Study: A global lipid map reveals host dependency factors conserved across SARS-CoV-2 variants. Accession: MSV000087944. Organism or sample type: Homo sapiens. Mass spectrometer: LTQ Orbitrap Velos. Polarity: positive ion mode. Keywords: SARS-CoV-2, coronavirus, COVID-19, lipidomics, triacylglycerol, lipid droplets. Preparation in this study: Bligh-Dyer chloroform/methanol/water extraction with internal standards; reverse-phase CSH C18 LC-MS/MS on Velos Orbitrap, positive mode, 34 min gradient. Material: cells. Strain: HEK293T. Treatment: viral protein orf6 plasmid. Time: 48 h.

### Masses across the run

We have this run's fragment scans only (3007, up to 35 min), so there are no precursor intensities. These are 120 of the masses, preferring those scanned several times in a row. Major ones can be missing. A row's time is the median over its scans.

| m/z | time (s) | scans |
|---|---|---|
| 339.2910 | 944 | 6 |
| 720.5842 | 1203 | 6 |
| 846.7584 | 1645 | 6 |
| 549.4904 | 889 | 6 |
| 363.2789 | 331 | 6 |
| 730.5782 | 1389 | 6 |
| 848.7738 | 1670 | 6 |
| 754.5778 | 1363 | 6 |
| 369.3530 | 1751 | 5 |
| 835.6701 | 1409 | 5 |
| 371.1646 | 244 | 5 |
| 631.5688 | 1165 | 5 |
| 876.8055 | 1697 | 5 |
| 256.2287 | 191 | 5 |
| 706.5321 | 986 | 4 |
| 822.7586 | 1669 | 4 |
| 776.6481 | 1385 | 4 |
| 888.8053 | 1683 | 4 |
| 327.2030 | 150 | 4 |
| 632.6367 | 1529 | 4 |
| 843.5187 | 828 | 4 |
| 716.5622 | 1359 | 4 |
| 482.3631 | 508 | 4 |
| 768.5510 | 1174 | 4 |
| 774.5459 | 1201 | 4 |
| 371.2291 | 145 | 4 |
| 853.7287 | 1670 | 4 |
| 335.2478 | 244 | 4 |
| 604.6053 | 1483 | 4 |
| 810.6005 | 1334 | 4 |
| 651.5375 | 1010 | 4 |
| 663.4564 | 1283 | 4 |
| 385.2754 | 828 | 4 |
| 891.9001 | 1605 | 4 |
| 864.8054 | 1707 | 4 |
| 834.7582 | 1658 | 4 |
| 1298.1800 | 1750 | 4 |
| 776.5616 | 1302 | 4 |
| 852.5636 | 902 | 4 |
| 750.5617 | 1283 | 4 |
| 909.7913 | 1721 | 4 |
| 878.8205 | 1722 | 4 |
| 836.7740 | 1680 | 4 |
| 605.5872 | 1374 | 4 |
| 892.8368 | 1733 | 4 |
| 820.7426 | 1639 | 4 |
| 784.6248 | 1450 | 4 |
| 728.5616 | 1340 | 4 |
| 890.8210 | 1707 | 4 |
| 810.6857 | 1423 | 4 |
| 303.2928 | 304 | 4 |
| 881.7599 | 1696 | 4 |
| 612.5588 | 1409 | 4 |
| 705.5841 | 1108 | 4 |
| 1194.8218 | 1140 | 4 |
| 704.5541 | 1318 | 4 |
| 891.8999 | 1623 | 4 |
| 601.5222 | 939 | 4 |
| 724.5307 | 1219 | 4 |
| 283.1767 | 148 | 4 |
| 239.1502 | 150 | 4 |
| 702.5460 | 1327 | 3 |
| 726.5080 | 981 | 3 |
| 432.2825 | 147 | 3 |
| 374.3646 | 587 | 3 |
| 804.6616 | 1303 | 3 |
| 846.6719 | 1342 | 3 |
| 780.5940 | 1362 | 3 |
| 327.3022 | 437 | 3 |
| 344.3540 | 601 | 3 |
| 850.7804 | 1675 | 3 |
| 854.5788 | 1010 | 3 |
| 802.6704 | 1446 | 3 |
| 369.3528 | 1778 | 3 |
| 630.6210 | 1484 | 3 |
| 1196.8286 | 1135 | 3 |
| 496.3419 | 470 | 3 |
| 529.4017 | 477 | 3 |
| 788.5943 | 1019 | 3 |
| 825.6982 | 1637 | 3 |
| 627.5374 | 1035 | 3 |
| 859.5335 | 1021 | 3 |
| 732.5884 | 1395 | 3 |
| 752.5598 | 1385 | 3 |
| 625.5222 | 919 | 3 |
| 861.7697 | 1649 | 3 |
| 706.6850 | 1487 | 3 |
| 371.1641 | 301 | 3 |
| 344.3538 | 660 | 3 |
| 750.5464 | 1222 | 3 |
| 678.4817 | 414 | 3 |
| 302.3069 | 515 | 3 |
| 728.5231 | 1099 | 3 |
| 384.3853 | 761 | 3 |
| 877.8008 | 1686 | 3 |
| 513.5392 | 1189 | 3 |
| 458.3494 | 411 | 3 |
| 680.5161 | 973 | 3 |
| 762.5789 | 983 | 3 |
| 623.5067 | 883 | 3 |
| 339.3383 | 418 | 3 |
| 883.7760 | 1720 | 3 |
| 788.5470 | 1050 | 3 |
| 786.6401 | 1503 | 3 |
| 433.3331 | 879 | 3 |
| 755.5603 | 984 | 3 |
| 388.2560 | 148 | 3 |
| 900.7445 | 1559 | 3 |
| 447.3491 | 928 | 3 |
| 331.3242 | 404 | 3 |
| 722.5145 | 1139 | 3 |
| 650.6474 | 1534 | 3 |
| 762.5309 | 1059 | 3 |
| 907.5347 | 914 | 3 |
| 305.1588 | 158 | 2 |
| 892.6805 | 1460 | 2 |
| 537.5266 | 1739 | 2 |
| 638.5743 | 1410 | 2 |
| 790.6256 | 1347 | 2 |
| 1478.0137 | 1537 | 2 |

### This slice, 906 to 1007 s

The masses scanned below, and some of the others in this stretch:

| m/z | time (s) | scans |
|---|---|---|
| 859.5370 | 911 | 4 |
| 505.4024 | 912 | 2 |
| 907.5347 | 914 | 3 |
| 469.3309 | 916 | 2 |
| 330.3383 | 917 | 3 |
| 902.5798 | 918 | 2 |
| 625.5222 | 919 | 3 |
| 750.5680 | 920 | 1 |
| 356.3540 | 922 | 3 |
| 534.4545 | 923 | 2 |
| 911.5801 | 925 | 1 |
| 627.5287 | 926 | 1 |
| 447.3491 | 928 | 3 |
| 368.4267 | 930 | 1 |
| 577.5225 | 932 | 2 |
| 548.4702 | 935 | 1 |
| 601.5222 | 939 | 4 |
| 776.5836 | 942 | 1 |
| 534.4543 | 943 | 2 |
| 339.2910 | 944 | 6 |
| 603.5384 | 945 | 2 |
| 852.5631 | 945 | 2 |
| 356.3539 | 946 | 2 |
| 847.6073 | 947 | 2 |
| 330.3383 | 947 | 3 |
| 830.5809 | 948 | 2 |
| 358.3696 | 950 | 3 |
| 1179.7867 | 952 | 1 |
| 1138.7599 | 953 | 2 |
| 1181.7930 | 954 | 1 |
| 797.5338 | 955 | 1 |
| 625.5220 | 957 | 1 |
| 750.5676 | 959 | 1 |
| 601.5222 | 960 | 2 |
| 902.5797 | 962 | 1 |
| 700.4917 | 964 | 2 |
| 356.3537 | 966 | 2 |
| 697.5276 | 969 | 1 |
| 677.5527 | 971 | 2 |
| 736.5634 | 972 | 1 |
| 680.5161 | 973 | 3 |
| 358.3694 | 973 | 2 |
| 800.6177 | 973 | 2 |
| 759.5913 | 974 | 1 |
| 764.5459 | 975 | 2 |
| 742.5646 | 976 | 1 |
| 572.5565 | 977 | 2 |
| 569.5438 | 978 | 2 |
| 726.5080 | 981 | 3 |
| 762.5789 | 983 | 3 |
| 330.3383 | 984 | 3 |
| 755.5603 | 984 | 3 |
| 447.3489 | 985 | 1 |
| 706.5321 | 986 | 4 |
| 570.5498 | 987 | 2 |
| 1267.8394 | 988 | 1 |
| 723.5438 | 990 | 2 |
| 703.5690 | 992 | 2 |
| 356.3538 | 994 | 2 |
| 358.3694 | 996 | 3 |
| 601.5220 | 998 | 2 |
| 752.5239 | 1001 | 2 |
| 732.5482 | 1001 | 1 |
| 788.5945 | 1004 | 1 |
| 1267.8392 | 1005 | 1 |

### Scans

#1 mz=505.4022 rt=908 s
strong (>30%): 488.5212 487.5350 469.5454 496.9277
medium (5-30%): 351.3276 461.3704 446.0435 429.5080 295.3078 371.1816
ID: Ion formula probably C30H53N2O4+. This scan alone may not settle the call. Much of the strong signal is not assigned to this ion.

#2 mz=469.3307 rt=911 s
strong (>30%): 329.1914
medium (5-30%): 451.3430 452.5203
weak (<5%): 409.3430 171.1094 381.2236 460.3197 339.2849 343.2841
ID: Ion formula probably C28H46NaO4+. This scan alone may not settle the call. Much of the strong signal is not assigned to this ion.

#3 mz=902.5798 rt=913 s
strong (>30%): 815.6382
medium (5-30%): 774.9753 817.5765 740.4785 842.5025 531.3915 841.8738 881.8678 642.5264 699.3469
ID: Ion formula probably C47H85NO13P+. This scan alone may not settle the call. Much of the strong signal is not assigned to this ion.

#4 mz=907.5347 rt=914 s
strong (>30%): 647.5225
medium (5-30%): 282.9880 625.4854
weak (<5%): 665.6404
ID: The ion is C47H81NaO13P+. This scan alone may not settle the call.

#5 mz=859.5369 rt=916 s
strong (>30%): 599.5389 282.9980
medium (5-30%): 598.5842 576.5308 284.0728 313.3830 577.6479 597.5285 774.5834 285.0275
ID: Ion formula probably C45H80O13P+. This scan alone may not settle the call.

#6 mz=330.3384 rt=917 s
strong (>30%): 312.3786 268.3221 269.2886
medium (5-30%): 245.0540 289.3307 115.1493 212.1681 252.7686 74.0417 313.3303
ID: Ion formula probably C20H44NO2+. This scan alone may not settle the call. Much of the strong signal is not assigned to this ion.

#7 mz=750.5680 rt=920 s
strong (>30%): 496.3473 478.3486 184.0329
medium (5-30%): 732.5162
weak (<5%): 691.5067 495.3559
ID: Ion formula probably C40H81NO9P+. This scan alone may not settle the call.

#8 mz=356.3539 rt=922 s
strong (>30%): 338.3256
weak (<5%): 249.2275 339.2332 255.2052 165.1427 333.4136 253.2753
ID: The ion is C22H46NO2+. Much of the strong signal is not assigned to this ion.

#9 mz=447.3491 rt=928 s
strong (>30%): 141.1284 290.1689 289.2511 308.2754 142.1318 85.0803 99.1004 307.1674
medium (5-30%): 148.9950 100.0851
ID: Ion formula probably C28H47O4+. Much of the strong signal is not assigned to this ion.

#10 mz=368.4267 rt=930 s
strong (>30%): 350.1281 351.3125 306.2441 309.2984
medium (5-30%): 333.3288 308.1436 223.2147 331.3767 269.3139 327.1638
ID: Ion formula probably C25H54N+. Much of the strong signal is not assigned to this ion.

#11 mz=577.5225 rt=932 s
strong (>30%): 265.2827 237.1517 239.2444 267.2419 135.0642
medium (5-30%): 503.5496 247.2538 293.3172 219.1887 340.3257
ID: Ion formula probably C37H69O4+. This scan alone may not settle the call. Much of the strong signal is not assigned to this ion.

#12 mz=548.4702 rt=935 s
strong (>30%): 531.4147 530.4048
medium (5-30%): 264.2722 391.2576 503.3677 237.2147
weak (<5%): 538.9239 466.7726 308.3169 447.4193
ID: Ion formula probably C34H62NO4+. This scan alone may not settle the call. Much of the strong signal is not assigned to this ion.

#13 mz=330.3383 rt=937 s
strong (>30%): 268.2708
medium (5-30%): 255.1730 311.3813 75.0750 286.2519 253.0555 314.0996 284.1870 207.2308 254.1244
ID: Ion formula probably C20H44NO2+. Much of the strong signal is not assigned to this ion.

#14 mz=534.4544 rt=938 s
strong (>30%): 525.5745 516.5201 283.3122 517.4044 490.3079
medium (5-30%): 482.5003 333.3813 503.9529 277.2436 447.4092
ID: Ion formula probably C33H60NO4+. This scan alone may not settle the call. Much of the strong signal is not assigned to this ion.

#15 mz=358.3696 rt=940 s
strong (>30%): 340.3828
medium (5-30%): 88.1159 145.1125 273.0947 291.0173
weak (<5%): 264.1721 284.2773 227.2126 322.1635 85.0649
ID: Ion formula probably C22H48NO2+.

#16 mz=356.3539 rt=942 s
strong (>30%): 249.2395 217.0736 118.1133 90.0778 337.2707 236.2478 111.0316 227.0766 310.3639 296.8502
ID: The ion is C22H46NO2+. Much of the strong signal is not assigned to this ion.

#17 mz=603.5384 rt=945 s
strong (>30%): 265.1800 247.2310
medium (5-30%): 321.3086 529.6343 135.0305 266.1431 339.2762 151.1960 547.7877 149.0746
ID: The ion is C39H71O4+. This scan alone may not settle the call. Much of the strong signal is not assigned to this ion.

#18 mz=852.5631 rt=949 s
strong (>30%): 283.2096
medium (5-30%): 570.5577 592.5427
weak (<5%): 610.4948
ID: Ion formula probably C43H83NO13P+. This scan alone may not settle the call. Much of the strong signal is not assigned to this ion.

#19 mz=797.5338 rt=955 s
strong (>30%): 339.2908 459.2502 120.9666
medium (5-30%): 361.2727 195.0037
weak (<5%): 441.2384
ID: Ion formula probably C42H79NaO10P+.
Peaks:
195.0037 C3H9NaO6P+
339.2908 C21H39O3+
361.2727 C21H38NaO3+
459.2502 C21H41NaO7P+

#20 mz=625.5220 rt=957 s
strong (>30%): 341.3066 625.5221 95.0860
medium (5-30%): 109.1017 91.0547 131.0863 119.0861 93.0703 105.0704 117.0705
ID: Ion formula probably C41H69O4+.
Peaks:
91.0547 C7H7+
93.0703 C7H9+
95.0860 C7H11+
105.0704 C8H9+
109.1017 C8H13+
117.0705 C9H9+
119.0861 C9H11+
131.0863 C10H11+
341.3066 C21H41O3+
625.5221 precursor

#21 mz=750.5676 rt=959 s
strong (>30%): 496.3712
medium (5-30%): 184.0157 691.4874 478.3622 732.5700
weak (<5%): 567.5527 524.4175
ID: Ion formula probably C40H81NO9P+. This scan alone may not settle the call.

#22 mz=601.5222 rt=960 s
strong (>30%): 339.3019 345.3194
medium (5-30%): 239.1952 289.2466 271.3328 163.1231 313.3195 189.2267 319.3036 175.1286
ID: The ion is C39H69O4+. This scan alone may not settle the call. Much of the strong signal is not assigned to this ion.

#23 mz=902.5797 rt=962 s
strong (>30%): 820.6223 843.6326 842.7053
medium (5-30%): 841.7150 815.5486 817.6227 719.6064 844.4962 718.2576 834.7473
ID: Ion formula probably C47H85NO13P+. Much of the strong signal is not assigned to this ion.

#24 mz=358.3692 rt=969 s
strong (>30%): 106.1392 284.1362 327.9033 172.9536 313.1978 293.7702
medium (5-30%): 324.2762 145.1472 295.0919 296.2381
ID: Ion formula probably C22H48NO2+. Much of the strong signal is not assigned to this ion.

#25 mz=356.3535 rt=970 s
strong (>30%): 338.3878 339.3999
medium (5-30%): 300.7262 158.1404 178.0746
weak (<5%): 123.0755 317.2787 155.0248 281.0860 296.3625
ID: Ion formula probably C22H46NO2+. Much of the strong signal is not assigned to this ion.

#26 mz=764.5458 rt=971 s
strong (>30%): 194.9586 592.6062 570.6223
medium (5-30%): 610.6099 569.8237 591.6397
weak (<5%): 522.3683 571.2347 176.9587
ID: Ion formula probably C40H79NO10P+. This scan alone may not settle the call. Much of the strong signal is not assigned to this ion.

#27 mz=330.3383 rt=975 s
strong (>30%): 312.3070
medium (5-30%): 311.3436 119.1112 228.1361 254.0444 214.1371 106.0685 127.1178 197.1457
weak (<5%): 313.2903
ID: Ion formula probably C20H44NO2+. Much of the strong signal is not assigned to this ion.

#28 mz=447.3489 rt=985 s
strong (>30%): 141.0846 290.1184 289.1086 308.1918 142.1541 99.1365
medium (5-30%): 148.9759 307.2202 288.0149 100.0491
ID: The ion is C28H47O4+. This scan alone may not settle the call. Much of the strong signal is not assigned to this ion.

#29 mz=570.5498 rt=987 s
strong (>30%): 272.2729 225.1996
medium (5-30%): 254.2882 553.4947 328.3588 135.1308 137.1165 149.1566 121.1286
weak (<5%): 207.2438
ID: Ion formula probably C35H72NO4+. This scan alone may not settle the call.
Peaks:
328.3588 C21H46NO+

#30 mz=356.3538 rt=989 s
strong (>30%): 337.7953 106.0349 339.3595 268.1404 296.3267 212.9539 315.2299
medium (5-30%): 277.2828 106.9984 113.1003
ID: The ion is C22H46NO2+. Much of the strong signal is not assigned to this ion.

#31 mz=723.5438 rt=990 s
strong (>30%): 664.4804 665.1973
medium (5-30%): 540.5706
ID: Ion formula probably C39H77N2NaO6P+.

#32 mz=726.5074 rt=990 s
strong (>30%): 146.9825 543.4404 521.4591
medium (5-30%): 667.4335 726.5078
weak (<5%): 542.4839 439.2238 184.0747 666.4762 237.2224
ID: Likely formula C38H74NO8P ([M+Na]+, ion C38H74NNaO8P+). Class: Glycerophospholipids.
Peaks:
146.9825 C2H5NaO4P+
521.4591 C33H61O4+
543.4404 C33H60NaO4+ (loss of C5H14NO4P)
667.4335 C35H65NaO8P+ (loss of C3H9N)
726.5078 precursor

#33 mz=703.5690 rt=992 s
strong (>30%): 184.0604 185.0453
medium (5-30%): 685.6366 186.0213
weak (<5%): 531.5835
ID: Ion formula probably C47H75O4+. This scan alone may not settle the call. Much of the strong signal is not assigned to this ion.

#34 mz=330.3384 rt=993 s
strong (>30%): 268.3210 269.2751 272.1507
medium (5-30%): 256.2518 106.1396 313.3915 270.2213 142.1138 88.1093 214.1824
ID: Ion formula probably C20H44NO2+. Much of the strong signal is not assigned to this ion.

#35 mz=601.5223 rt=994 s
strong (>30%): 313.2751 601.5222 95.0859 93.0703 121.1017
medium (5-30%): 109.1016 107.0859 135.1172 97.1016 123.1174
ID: Ion formula probably C39H69O4+.
Peaks:
93.0703 C7H9+
95.0859 C7H11+
97.1016 C7H13+
107.0859 C8H11+
109.1016 C8H13+
121.1017 C9H13+
123.1174 C9H15+
135.1172 C10H15+
313.2751 C19H37O3+
601.5222 precursor

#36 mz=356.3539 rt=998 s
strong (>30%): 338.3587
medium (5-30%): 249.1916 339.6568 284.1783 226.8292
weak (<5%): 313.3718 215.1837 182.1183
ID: The ion is C22H46NO2+. Much of the strong signal is not assigned to this ion.

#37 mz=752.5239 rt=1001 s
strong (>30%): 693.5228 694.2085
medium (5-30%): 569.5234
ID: Likely formula C40H76NO8P ([M+Na]+, ion C40H76NNaO8P+). Class: Glycerophospholipids. This scan alone may not settle the call.
Peaks:
693.5228 C39H75NaO6P+ (loss of CHNO2)

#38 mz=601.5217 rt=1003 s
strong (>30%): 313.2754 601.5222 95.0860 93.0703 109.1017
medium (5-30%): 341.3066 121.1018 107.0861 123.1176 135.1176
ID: Ion formula probably C39H69O4+.
Peaks:
93.0703 C7H9+
95.0860 C7H11+
107.0861 C8H11+
109.1017 C8H13+
121.1018 C9H13+
123.1176 C9H15+
135.1176 C10H15+
313.2754 C19H37O3+
341.3066 C21H41O3+
601.5222 precursor

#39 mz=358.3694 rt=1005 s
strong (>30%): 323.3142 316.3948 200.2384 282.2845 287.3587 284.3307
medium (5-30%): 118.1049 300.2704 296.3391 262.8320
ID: Ion formula probably C22H48NO2+.

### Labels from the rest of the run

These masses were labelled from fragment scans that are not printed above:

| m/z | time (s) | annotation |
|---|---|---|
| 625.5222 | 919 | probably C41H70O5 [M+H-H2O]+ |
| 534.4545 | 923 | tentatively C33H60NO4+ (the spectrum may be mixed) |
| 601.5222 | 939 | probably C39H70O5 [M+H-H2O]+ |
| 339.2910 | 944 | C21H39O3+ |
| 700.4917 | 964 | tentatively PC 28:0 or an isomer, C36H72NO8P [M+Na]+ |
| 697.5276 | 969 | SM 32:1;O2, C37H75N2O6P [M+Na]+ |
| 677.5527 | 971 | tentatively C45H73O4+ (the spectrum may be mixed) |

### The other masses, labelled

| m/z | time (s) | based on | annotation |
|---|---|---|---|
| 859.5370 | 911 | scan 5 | tentatively C45H80O13P+ |
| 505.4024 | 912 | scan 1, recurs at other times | tentatively C30H53N2O4+ (the spectrum may be mixed) (perhaps background, or a peak's tail) |
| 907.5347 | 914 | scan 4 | probably C47H81NaO13P+ |
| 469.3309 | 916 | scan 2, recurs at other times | tentatively C28H46NaO4+ (the spectrum may be mixed) (perhaps background, or a peak's tail) |
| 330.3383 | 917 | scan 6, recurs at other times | tentatively C20H44NO2+ (the spectrum may be mixed) (perhaps background, or a peak's tail) |
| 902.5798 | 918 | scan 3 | tentatively C47H85NO13P+ (the spectrum may be mixed) |
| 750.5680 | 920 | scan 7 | tentatively C40H81NO9P+ |
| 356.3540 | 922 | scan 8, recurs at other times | probably C22H46NO2+ (the spectrum may be mixed) (perhaps background, or a peak's tail) |
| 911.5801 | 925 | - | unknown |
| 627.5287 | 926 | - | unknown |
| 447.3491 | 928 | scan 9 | tentatively C28H47O4+ (the spectrum may be mixed) |
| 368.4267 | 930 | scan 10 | tentatively C25H54N+ (the spectrum may be mixed) |
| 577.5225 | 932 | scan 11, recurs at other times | tentatively C37H69O4+ (the spectrum may be mixed) (perhaps background, or a peak's tail) |
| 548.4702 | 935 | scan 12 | tentatively C34H62NO4+ (the spectrum may be mixed) |
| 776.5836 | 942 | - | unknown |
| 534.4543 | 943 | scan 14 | tentatively C33H60NO4+ (the spectrum may be mixed) |
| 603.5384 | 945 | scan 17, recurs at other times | probably C39H71O4+ (the spectrum may be mixed) (perhaps background, or a peak's tail) |
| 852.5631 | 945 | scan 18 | tentatively C43H83NO13P+ (the spectrum may be mixed) |
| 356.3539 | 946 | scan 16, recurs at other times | probably C22H46NO2+ (the spectrum may be mixed) (perhaps background, or a peak's tail) |
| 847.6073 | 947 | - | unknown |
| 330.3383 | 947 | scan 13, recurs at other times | tentatively C20H44NO2+ (the spectrum may be mixed) (perhaps background, or a peak's tail) |
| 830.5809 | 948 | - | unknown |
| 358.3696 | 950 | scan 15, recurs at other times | tentatively C22H48NO2+ (perhaps background, or a peak's tail) |
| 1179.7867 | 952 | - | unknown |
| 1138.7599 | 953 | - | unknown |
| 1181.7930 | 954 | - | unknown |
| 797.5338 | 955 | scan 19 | tentatively C42H79NaO10P+ |
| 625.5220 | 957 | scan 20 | tentatively C41H69O4+ |
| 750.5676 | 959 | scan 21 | tentatively C40H81NO9P+ |
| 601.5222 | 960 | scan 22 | probably C39H69O4+ (the spectrum may be mixed) |
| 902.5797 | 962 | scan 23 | tentatively C47H85NO13P+ (the spectrum may be mixed) |
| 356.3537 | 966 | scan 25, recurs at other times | tentatively C22H46NO2+ (the spectrum may be mixed) (perhaps background, or a peak's tail) |
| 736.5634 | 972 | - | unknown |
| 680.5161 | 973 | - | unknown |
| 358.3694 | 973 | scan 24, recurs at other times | tentatively C22H48NO2+ (the spectrum may be mixed) (perhaps background, or a peak's tail) |
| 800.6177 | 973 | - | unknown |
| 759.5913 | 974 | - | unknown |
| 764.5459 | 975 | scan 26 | tentatively C40H79NO10P+ (the spectrum may be mixed) |
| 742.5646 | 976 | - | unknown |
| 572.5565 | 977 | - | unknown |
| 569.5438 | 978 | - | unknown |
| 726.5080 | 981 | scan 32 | probably C38H74NO8P [M+Na]+ |
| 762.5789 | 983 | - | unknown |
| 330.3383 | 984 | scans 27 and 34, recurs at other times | tentatively C20H44NO2+ (the spectrum may be mixed) (perhaps background, or a peak's tail) |
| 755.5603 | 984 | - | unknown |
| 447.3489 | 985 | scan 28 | probably C28H47O4+ (the spectrum may be mixed) |
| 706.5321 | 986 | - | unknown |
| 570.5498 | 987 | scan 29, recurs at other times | tentatively C35H72NO4+ (perhaps background, or a peak's tail) |
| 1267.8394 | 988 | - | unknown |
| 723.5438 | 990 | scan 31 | tentatively C39H77N2NaO6P+ |
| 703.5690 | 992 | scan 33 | tentatively C47H75O4+ (the spectrum may be mixed) |
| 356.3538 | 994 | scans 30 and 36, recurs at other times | probably C22H46NO2+ (the spectrum may be mixed) (perhaps background, or a peak's tail) |
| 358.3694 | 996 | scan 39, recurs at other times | tentatively C22H48NO2+ (perhaps background, or a peak's tail) |
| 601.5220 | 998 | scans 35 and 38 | tentatively C39H69O4+ |
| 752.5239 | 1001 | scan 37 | probably C40H76NO8P [M+Na]+ |
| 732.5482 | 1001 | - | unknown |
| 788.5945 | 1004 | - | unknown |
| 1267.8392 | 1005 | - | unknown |